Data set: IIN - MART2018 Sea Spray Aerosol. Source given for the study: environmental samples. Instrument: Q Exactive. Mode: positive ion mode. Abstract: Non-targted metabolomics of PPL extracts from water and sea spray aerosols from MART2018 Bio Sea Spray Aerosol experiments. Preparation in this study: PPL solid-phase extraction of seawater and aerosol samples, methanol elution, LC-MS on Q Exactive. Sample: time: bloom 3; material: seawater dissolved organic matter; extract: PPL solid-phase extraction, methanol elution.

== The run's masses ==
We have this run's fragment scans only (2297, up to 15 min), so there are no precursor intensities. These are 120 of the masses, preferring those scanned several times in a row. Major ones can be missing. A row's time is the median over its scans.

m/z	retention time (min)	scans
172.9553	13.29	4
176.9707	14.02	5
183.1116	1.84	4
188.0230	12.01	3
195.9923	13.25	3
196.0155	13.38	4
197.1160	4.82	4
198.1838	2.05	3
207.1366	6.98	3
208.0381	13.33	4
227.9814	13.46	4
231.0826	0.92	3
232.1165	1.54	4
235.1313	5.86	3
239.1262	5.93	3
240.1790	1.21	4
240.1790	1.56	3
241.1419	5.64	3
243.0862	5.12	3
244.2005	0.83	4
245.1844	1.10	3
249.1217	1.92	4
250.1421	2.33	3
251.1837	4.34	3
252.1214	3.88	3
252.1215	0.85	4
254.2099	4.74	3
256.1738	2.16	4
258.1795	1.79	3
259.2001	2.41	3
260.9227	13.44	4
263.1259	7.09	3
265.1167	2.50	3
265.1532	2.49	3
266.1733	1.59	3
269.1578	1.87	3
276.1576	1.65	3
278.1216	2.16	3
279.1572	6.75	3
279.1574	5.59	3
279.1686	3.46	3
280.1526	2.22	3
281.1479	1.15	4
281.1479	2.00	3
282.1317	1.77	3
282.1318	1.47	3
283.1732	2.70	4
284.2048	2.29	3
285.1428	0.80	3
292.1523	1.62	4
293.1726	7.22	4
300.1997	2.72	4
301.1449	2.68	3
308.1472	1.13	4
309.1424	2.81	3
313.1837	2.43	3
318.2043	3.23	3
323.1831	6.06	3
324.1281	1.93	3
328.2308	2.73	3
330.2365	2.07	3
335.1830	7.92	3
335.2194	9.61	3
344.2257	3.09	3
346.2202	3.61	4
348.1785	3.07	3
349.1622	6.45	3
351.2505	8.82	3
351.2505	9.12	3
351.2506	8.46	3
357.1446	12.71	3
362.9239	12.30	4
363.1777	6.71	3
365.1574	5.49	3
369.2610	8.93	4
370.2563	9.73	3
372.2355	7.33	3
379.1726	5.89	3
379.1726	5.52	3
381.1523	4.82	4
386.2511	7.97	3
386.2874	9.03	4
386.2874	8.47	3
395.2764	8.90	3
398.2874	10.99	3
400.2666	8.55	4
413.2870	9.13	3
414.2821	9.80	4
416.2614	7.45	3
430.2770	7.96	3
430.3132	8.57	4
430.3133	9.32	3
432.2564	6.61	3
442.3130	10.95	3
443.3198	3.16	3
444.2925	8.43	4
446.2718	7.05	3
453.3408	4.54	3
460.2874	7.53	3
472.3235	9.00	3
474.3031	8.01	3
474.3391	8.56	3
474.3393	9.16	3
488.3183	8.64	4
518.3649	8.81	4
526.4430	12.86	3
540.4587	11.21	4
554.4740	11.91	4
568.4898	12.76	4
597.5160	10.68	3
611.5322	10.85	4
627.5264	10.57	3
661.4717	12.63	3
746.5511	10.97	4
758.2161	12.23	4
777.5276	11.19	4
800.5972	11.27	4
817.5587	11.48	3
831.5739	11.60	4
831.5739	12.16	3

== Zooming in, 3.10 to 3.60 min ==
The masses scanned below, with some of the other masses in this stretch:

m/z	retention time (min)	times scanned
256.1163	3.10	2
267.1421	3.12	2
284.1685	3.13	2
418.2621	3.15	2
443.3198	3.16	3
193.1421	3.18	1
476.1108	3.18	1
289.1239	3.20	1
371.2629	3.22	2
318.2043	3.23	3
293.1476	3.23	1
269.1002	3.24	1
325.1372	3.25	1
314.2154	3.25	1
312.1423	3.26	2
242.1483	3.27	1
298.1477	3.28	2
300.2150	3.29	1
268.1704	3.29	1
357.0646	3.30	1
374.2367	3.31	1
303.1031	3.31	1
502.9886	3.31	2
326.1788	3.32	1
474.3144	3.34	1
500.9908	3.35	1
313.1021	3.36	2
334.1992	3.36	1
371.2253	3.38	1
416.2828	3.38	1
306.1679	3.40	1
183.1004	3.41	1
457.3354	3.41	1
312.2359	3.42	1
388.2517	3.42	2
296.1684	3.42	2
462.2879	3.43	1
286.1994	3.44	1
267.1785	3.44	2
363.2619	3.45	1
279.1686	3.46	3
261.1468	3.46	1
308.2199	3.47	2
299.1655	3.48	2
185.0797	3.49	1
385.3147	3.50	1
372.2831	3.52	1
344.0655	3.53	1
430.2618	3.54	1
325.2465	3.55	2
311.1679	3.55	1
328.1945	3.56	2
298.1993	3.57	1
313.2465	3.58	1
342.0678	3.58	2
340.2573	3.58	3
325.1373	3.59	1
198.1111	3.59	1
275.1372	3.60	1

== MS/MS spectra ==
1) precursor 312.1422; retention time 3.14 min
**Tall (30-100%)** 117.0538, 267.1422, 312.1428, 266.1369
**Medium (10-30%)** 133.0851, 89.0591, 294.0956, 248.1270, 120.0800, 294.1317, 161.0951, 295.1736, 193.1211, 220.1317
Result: C15H22NO6+; most likely C15H21NO6 as [M+H]+. No structure assigned.
Annotated peaks: 89.0591 = C4H9O2+; 117.0538 = C5H9O3+; 120.0800 = C8H10N+; 133.0851 = C6H13O3+; 161.0951 = C11H13O+; 193.1211 = C12H17O2+; 220.1317 = C13H18NO2+ (loss of C2H4O4); 248.1270 = C14H18NO3+ (loss of CH2O2 + H2O); 266.1369 = C14H20NO4+ (loss of CH2O2); 294.1317 = C15H20NO5+ (loss of H2O); 312.1428 = C15H22NO6+ (precursor)
Chance of each structure for C15H21NO6 [M+H]+: Domoic acid, CC(=CC=CC(C)C(=O)O)C1CNC(C(=O)O)C1CC(=O)O 14%; other 86%

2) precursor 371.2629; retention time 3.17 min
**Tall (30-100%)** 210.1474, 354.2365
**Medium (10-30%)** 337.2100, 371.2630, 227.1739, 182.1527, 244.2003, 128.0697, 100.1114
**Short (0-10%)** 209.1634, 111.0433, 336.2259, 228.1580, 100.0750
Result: [M+H]+ of C18H34N4O4, probably N'-[6-[(6-amino-6-oxohexanoyl)amino]hexyl]hexanediamide, NC(=O)CCCCC(=O)NCCCCCCNC(=O)CCCCC(N)=O.
Annotated peaks: 100.0750 = C5H10NO+ (piece *CCCCC(N)=O); 100.1114 = C6H14N+; 111.0433 = C6H7O2+; 128.0697 = C6H10NO2+ (piece *C(=O)CCCCC(N)=O); 182.1527 = C11H20NO+; 209.1634 = C12H21N2O+; 210.1474 = C12H20NO2+; 227.1739 = C12H23N2O2+ (piece *CCCCCCNC(=O)CCCCC(N)=O); 228.1580 = C12H22NO3+; 244.2003 = C12H26N3O2+ (piece *NCCCCCCNC(=O)CCCCC(N)=O); 336.2259 = C18H30N3O3+ (loss of H2O + NH3); 354.2365 = C18H32N3O4+ (loss of NH3); 371.2630 = C18H35N4O4+ (precursor)
Chance of each structure for C18H34N4O4 [M+H]+: N'-[6-[(6-amino-6-oxohexanoyl)amino]hexyl]hexanediamide, NC(=O)CCCCC(=O)NCCCCCCNC(=O)CCCCC(N)=O 76%; other 24%

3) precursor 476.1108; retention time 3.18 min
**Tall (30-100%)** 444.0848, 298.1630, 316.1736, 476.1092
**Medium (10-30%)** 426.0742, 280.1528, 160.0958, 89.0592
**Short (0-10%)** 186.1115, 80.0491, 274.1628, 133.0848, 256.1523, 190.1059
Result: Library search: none. Ranked ion formulas (unconfirmed): C21H27KNO7S+ 0.11. Losses from the precursor: CH4O to 444.0848. Low-mass fragments fit 160.0958 C7H14NO3+, 133.0848 C6H13O3+, 89.0592 C4H9O2+, 80.0491 C5H6N+.

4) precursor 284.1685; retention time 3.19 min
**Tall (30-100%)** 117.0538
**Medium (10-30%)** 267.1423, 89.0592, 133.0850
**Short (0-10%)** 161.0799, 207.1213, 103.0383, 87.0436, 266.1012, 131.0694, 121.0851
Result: Tentatively COC(=O)COCCOCCOCCOCCO (C11H22O7, [M+NH4]+).
Annotated peaks: 89.0592 = C4H9O2+; 117.0538 = C5H9O3+; 133.0850 = C6H13O3+; 267.1423 = C11H23O7+ (loss of NH3)
Chance of each structure for C11H22O7 [M+NH4]+: COC(=O)COCCOCCOCCOCCO 69%; other 31%

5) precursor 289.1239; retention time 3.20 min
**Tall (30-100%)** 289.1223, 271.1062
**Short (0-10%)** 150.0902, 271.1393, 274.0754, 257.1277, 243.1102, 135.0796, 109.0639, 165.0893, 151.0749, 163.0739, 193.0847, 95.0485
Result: Elutes with scan 4, and the two masses fit one molecule, C11H22O7, as [M+NH4]+ there and [M+Na]+ here. The ion is then C11H22NaO7+.

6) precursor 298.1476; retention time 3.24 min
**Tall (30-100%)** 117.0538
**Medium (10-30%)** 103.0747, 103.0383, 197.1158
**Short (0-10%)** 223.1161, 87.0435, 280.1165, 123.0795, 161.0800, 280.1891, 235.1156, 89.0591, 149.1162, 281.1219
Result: Tentatively COC(=O)COCCOCCOCCOCC(=O)O (C11H20O8, [M+NH4]+).
Annotated peaks: 87.0435 = C4H7O2+; 89.0591 = C4H9O2+; 103.0383 = C4H7O3+; 103.0747 = C5H11O2+; 117.0538 = C5H9O3+; 123.0795 = C8H11O+; 149.1162 = C7H17O3+; 161.0800 = C7H13O4+; 223.1161 = C9H19O6+ (loss of C2H5NO2); 235.1156 = C10H19O6+ (loss of CH5NO2); 281.1219 = C11H21O8+ (loss of NH3)
Chance of each structure for C11H20O8 [M+NH4]+: COC(=O)COCCOCCOCCOCC(=O)O 54%; other 46%

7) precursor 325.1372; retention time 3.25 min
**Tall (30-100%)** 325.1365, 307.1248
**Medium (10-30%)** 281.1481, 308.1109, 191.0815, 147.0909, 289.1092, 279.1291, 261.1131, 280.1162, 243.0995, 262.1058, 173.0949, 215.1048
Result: Ion formula probably C15H21N2O6+.
Annotated peaks: 147.0909 = C9H11N2+; 173.0949 = C12H13O+; 215.1048 = C14H15O2+; 262.1058 = C14H16NO4+ (loss of CH5NO2); 280.1162 = C14H18NO5+ (loss of CH3NO); 281.1481 = C14H21N2O4+ (loss of CO2); 308.1109 = C15H18NO6+ (loss of NH3); 325.1365 = C15H21N2O6+ (precursor)

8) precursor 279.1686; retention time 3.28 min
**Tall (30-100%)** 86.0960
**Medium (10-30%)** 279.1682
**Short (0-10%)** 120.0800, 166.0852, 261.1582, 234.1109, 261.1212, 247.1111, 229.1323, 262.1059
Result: Tentatively H-Leu-Phe-OH, CC(C)CC(N)C(=O)NC(Cc1ccccc1)C(=O)O or a related isomer (C15H22N2O3, [M+H]+). Likely class: Carboxylic acids and derivatives.
Annotated peaks: 86.0960 = C5H12N+; 120.0800 = C8H10N+; 166.0852 = C9H12NO2+; 234.1109 = C13H16NO3+ (loss of C2H7N); 261.1582 = C15H21N2O2+ (loss of H2O); 279.1682 = C15H23N2O3+ (precursor)
Chance of each structure for C15H22N2O3 [M+H]+: H-Leu-Phe-OH, CC(C)CC(N)C(=O)NC(Cc1ccccc1)C(=O)O 26%; H-Ile-Phe, CCC(C)C(N)C(=O)NC(Cc1ccccc1)C(=O)O 7%; other 67%

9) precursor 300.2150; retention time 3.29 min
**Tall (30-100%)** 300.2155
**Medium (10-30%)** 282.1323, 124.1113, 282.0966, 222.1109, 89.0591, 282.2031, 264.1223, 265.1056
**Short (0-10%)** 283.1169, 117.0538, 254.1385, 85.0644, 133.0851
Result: Ion formula probably C16H30NO4+. This ion alone may not settle the call.

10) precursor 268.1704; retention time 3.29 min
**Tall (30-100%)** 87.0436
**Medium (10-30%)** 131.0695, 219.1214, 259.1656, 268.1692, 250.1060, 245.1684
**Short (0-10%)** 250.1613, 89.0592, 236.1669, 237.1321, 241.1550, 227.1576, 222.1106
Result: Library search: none. Formula: undetermined.

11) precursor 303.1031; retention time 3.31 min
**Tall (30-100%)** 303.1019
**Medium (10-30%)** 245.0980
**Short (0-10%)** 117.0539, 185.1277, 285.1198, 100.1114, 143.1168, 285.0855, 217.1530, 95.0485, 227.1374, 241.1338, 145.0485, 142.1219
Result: Elutes with scan 6, and the two masses fit one molecule, C11H20O8, as [M+NH4]+ there and [M+Na]+ here. Tentatively COC(=O)COCCOCCOCCOCC(=O)O (C11H20O8, [M+Na]+). Likely class: Carboxylic acids and derivatives. This ion alone may not settle the call.
Annotated peaks: 95.0485 = C6H7O+; 117.0539 = C5H9O3+; 145.0485 = C6H9O4+; 245.0980 = C9H18NaO6+ (loss of C2H2O2); 303.1019 = C11H20NaO8+ (precursor)

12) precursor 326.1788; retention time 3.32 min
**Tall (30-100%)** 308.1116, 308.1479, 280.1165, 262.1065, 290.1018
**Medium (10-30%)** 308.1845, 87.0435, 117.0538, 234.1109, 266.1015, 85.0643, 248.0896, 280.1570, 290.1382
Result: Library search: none. Formula: undetermined. Low-mass fragments fit 117.0538 C5H9O3+, 87.0435 C4H7O2+, 85.0643 C5H9O+.

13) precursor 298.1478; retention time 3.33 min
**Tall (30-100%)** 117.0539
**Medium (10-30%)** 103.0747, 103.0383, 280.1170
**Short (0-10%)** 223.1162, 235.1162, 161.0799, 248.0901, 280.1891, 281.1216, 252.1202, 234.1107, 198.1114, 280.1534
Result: Tentatively COC(=O)COCCOCCOCCOCC(=O)O (C11H20O8, [M+NH4]+). Likely class: Carboxylic acids and derivatives.
Annotated peaks: 103.0383 = C4H7O3+; 103.0747 = C5H11O2+; 117.0539 = C5H9O3+; 161.0799 = C7H13O4+; 223.1162 = C9H19O6+ (loss of C2H5NO2); 235.1162 = C10H19O6+ (loss of CH5NO2)
Chance of each structure for C11H20O8 [M+NH4]+: COC(=O)COCCOCCOCCOCC(=O)O 55%; other 45%

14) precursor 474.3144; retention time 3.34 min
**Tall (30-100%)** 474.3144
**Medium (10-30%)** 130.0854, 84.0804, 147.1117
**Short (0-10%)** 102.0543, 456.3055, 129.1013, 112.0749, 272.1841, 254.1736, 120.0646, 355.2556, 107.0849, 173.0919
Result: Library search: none. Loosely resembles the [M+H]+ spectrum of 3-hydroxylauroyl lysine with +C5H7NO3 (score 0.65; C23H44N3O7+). Ranked ion formulas (unconfirmed): C23H44N3O7+ 0.72. If right, neutral C23H43N3O7, [M+H]+. Under C23H44N3O7+: assigned product ions: 355.2556 C19H35N2O4+, 272.1841 C14H26NO4+, 254.1736 C14H24NO3+, 147.1117 C6H15N2O2+, 130.0854 C6H12NO2+, 129.1013 C6H13N2O+, 120.0646 C4H10NO3+, 112.0749 C6H10NO+, 107.0849 C8H11+, 102.0543 C4H8NO2+, 84.0804 C5H10N+.

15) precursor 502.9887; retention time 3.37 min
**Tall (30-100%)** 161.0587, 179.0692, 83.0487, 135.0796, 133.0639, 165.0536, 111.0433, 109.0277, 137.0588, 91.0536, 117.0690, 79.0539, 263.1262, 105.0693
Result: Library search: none. Formula: undetermined. Low-mass fragments fit 137.0588 C8H9O2+, 135.0796 C9H11O+, 117.0690 C9H9+, 111.0433 C6H7O2+, 109.0277 C6H5O2+, 105.0693 C8H9+, 91.0536 C7H7+, 83.0487 C5H7O+, 79.0539 C6H7+.

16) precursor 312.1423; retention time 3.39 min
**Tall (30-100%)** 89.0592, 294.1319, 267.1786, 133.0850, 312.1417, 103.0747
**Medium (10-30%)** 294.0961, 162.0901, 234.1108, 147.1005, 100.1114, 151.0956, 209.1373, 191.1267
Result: C15H22NO6+; most likely C15H21NO6 as [M+H]+. No structure assigned.
Annotated peaks: 89.0592 = C4H9O2+; 100.1114 = C6H14N+; 103.0747 = C5H11O2+; 133.0850 = C6H13O3+; 147.1005 = C7H15O3+; 151.0956 = C6H15O4+; 162.0901 = C10H12NO+; 191.1267 = C9H19O4+; 234.1108 = C13H16NO3+ (loss of C2H6O3); 294.1319 = C15H20NO5+ (loss of H2O); 312.1417 = C15H22NO6+ (precursor)

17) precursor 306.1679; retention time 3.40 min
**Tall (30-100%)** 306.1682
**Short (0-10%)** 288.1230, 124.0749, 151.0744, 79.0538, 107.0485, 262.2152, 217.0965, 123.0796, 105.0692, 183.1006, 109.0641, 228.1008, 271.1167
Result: Ion formula probably C17H24NO4+.
Annotated peaks: 79.0538 = C6H7+; 105.0692 = C8H9+; 107.0485 = C7H7O+; 109.0641 = C7H9O+; 123.0796 = C8H11O+; 124.0749 = C7H10NO+; 151.0744 = C9H11O2+; 183.1006 = C10H15O3+; 228.1008 = C14H14NO2+; 306.1682 = C17H24NO4+ (precursor)

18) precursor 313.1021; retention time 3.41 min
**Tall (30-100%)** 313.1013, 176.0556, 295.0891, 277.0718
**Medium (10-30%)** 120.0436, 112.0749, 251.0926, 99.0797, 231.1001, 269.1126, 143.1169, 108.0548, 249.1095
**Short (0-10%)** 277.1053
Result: [M+H]+ of C14H12N6O3; probably Pteroic acid, Nc1nc(O)c2nc(CNc3ccc(C(=O)O)cc3)cnc2n1 or a near isomer.

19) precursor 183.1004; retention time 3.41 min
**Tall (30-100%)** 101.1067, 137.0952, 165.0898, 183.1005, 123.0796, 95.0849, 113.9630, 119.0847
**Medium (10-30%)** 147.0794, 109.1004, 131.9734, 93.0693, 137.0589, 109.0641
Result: Ion formula C10H15O3+; adduct and structure open.
Annotated peaks: 93.0693 = C7H9+ (loss of C3H6O3); 95.0849 = C7H11+ (loss of C3H4O3); 109.0641 = C7H9O+ (loss of C3H6O2); 109.1004 = C8H13+ (loss of C2H2O3); 119.0847 = C9H11+ (loss of CH2O2 + H2O); 123.0796 = C8H11O+ (loss of C2H4O2); 137.0589 = C8H9O2+ (loss of C2H6O); 137.0952 = C9H13O+ (loss of CH2O2); 147.0794 = C10H11O+ (loss of 2 H2O); 165.0898 = C10H13O2+ (loss of H2O); 183.1005 = C10H15O3+ (precursor)

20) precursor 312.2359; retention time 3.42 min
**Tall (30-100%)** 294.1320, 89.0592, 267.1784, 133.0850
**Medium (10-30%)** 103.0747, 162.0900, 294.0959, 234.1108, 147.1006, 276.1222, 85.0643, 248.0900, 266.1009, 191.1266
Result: Ion formula probably C14H34NO6+. The call may need more than this one scan.
Annotated peaks: 85.0643 = C5H9O+; 89.0592 = C4H9O2+; 103.0747 = C5H11O2+; 133.0850 = C6H13O3+; 147.1006 = C7H15O3+; 267.1784 = C12H27O6+ (loss of C2H7N)

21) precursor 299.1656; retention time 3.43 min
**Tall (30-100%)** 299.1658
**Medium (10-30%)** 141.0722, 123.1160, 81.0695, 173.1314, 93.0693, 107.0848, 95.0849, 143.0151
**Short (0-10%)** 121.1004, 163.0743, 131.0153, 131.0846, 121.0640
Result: Ion formula probably C16H27O3S+. A better scan would help confirm this.
Annotated peaks: 81.0695 = C6H9+; 93.0693 = C7H9+; 95.0849 = C7H11+; 107.0848 = C8H11+; 121.0640 = C8H9O+; 121.1004 = C9H13+; 123.1160 = C9H15+; 131.0153 = C5H7O2S+; 131.0846 = C10H11+; 141.0722 = C8H13S+; 143.0151 = C6H7O2S+; 163.0743 = C10H11O2+; 173.1314 = C13H17+; 299.1658 = C16H27O3S+ (precursor)

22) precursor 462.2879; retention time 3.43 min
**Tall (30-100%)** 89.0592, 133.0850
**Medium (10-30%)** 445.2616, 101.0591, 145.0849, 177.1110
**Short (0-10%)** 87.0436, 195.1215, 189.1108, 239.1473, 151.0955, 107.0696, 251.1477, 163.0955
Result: C19H44NO11+; most likely C19H40O11 as [M+NH4]+. No structure assigned.
Annotated peaks: 87.0436 = C4H7O2+; 89.0592 = C4H9O2+; 101.0591 = C5H9O2+; 133.0850 = C6H13O3+; 145.0849 = C7H13O3+; 151.0955 = C6H15O4+; 177.1110 = C8H17O4+; 189.1108 = C9H17O4+; 195.1215 = C8H19O5+; 239.1473 = C10H23O6+; 445.2616 = C19H41O11+ (loss of NH3)
Chance of each structure for C19H40O11 [M+NH4]+: OCCOCCOCCOCCOCCOCCOCCOCCOCC(O)CO (in silico) 8%; OCCOCCOCCOCCOCCOCCOCCOCCOCCOCO 3%; other 89%

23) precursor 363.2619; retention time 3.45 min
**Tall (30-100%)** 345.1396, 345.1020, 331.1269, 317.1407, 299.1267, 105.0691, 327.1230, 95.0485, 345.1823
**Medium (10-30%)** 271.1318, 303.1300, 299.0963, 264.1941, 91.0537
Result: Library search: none. Formula: undetermined. Low-mass fragments fit 105.0691 C8H9+, 95.0485 C6H7O+, 91.0537 C7H7+.

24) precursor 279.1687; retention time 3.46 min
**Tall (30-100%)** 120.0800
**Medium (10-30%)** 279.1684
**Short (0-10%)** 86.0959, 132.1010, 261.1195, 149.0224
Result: Tentatively H-Phe-Leu-OH, CC(C)CC(NC(=O)C(N)Cc1ccccc1)C(=O)O or a related isomer (C15H22N2O3, [M+H]+).
Annotated peaks: 86.0959 = C5H12N+; 120.0800 = C8H10N+; 279.1684 = C15H23N2O3+ (precursor)

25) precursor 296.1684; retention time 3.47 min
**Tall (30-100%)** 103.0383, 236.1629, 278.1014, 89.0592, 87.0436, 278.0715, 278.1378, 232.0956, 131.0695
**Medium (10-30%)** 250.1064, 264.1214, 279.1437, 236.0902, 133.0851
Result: Ion formula probably C12H26NO7+.

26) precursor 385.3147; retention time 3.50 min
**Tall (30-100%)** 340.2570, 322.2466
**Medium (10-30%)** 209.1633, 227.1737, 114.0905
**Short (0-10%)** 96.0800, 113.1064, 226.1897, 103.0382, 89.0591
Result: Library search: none. Ranked ion formulas (unconfirmed): C20H41N4O3+ 0.82. If right, neutral C20H40N4O3, [M+H]+. Under C20H41N4O3+: assigned ions: 340.2570 C18H34N3O3+, 322.2466 C18H32N3O2+, 227.1737 C12H23N2O2+, 209.1633 C12H21N2O+, 114.0905 C6H12NO+, 113.1064 C6H13N2+, 96.0800 C6H10N+. Losses from the precursor: C2H7N to 340.2570.

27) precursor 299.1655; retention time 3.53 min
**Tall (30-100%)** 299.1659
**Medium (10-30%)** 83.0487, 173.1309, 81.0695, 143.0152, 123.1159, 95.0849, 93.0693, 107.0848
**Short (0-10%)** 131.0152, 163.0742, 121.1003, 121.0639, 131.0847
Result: Ion formula probably C16H27O3S+.
Annotated peaks: 81.0695 = C6H9+; 83.0487 = C5H7O+; 93.0693 = C7H9+; 95.0849 = C7H11+; 107.0848 = C8H11+; 121.0639 = C8H9O+; 121.1003 = C9H13+; 123.1159 = C9H15+; 131.0152 = C5H7O2S+; 131.0847 = C10H11+; 143.0152 = C6H7O2S+; 163.0742 = C10H11O2+; 173.1309 = C13H17+; 299.1659 = C16H27O3S+ (precursor)

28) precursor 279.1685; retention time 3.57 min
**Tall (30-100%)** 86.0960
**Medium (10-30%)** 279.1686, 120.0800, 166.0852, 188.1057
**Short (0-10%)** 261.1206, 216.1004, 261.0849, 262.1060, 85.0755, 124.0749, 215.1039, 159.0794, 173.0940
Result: Tentatively H-Leu-Phe-OH, CC(C)CC(N)C(=O)NC(Cc1ccccc1)C(=O)O or a related isomer (C15H22N2O3, [M+H]+).
Annotated peaks: 85.0755 = C4H9N2+; 86.0960 = C5H12N+; 120.0800 = C8H10N+; 166.0852 = C9H12NO2+; 188.1057 = C12H14NO+ (loss of C3H9NO2); 216.1004 = C13H14NO2+; 279.1686 = C15H23N2O3+ (precursor)
Chance of each structure for C15H22N2O3 [M+H]+: H-Leu-Phe-OH, CC(C)CC(N)C(=O)NC(Cc1ccccc1)C(=O)O 26%; H-Ile-Phe, CCC(C)C(N)C(=O)NC(Cc1ccccc1)C(=O)O 7%; other 67%

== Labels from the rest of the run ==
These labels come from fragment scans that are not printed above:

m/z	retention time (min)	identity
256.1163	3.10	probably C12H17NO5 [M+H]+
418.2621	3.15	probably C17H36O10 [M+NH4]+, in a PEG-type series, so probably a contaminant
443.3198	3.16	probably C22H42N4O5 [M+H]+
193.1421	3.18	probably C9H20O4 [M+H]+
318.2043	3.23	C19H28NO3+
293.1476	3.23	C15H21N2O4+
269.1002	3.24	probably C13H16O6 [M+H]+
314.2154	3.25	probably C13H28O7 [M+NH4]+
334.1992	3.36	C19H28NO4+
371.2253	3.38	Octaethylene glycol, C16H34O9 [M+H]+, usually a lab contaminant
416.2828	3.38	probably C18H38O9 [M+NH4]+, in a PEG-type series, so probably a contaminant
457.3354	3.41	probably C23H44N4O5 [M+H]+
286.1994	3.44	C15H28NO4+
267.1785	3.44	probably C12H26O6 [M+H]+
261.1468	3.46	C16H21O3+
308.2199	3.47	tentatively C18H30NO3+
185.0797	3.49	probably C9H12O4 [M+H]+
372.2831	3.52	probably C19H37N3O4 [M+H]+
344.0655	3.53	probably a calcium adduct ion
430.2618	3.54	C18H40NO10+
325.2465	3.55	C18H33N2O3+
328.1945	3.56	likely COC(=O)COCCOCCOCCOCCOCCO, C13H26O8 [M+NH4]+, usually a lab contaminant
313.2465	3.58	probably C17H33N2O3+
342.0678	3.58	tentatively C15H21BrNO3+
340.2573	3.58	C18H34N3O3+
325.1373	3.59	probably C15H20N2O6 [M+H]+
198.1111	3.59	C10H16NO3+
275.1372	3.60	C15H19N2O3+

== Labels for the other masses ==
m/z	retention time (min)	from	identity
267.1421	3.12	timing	probably [M+H]+ of the molecule that gives 284.1685 (tentatively COC(=O)COCCOCCOCCOCCO), usually a lab contaminant
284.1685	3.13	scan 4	tentatively COC(=O)COCCOCCOCCOCCO, C11H22O7 [M+NH4]+, usually a lab contaminant
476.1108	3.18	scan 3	unassigned
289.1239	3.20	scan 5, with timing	probably [M+Na]+ of the molecule that gives 284.1685 (tentatively COC(=O)COCCOCCOCCOCCO), usually a lab contaminant
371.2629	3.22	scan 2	likely N'-[6-[(6-amino-6-oxohexanoyl)amino]hexyl]hexanediamide, C18H34N4O4 [M+H]+, usually a lab contaminant
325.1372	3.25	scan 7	tentatively C15H21N2O6+
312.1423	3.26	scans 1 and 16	probably C15H21NO6 [M+H]+
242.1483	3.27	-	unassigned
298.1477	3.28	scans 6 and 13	tentatively COC(=O)COCCOCCOCCOCC(=O)O, C11H20O8 [M+NH4]+, usually a lab contaminant
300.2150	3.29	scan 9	tentatively C16H30NO4+
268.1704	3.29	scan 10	unassigned
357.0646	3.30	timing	probably [M+2Na-H]+ of the molecule that gives 313.1021 (likely Pteroic acid or an isomer)
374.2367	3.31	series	likely a PEG-type polymer or detergent, in a series 44.026 Da apart in neutral mass
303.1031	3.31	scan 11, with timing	probably [M+Na]+ of the molecule that gives 298.1477 (tentatively COC(=O)COCCOCCOCCOCC(=O)O), usually a lab contaminant
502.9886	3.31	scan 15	unassigned
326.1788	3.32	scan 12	unassigned
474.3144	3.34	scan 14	unassigned
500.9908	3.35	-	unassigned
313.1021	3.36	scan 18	likely Pteroic acid or an isomer, C14H12N6O3 [M+H]+
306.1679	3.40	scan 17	tentatively C17H24NO4+
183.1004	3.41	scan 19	C10H15O3+
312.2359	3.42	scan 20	tentatively C14H34NO6+
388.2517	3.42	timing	probably [M+NH4]+ of the molecule that gives 371.2253 (Octaethylene glycol), usually a lab contaminant
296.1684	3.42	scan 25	tentatively C12H26NO7+
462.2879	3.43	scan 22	probably C19H40O11 [M+NH4]+, in a PEG-type series, so probably a contaminant
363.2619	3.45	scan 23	unassigned
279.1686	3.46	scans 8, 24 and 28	tentatively H-Leu-Phe-OH or an isomer, C15H22N2O3 [M+H]+
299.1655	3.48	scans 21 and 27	tentatively C16H27O3S+
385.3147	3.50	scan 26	unassigned
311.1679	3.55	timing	probably [M+H]+ of the molecule that gives 328.1945 (likely COC(=O)COCCOCCOCCOCCOCCO), usually a lab contaminant
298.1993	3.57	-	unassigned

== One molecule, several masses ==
- At 3.13 min, 3 masses probably come from one molecule, tentatively COC(=O)COCCOCCOCCOCCO (C11H22O7), usually a lab contaminant: 284.1685 [M+NH4]+, 267.1421 [M+H]+ and 289.1239 [M+Na]+.
- At 3.28 min, 2 masses probably come from one molecule, tentatively COC(=O)COCCOCCOCCOCC(=O)O (C11H20O8), usually a lab contaminant: 298.1477 [M+NH4]+ and 303.1031 [M+Na]+.
- At 3.36 min, 2 masses probably come from one molecule, likely Pteroic acid or an isomer (C14H12N6O3): 313.1021 [M+H]+ and 357.0646 [M+2Na-H]+.
- At 3.38 min, 2 masses probably come from one molecule, Octaethylene glycol (C16H34O9), usually a lab contaminant: 371.2253 [M+H]+ and 388.2517 [M+NH4]+.
- At 3.56 min, 2 masses probably come from one molecule, likely COC(=O)COCCOCCOCCOCCOCCO (C13H26O8), usually a lab contaminant: 328.1945 [M+NH4]+ and 311.1679 [M+H]+.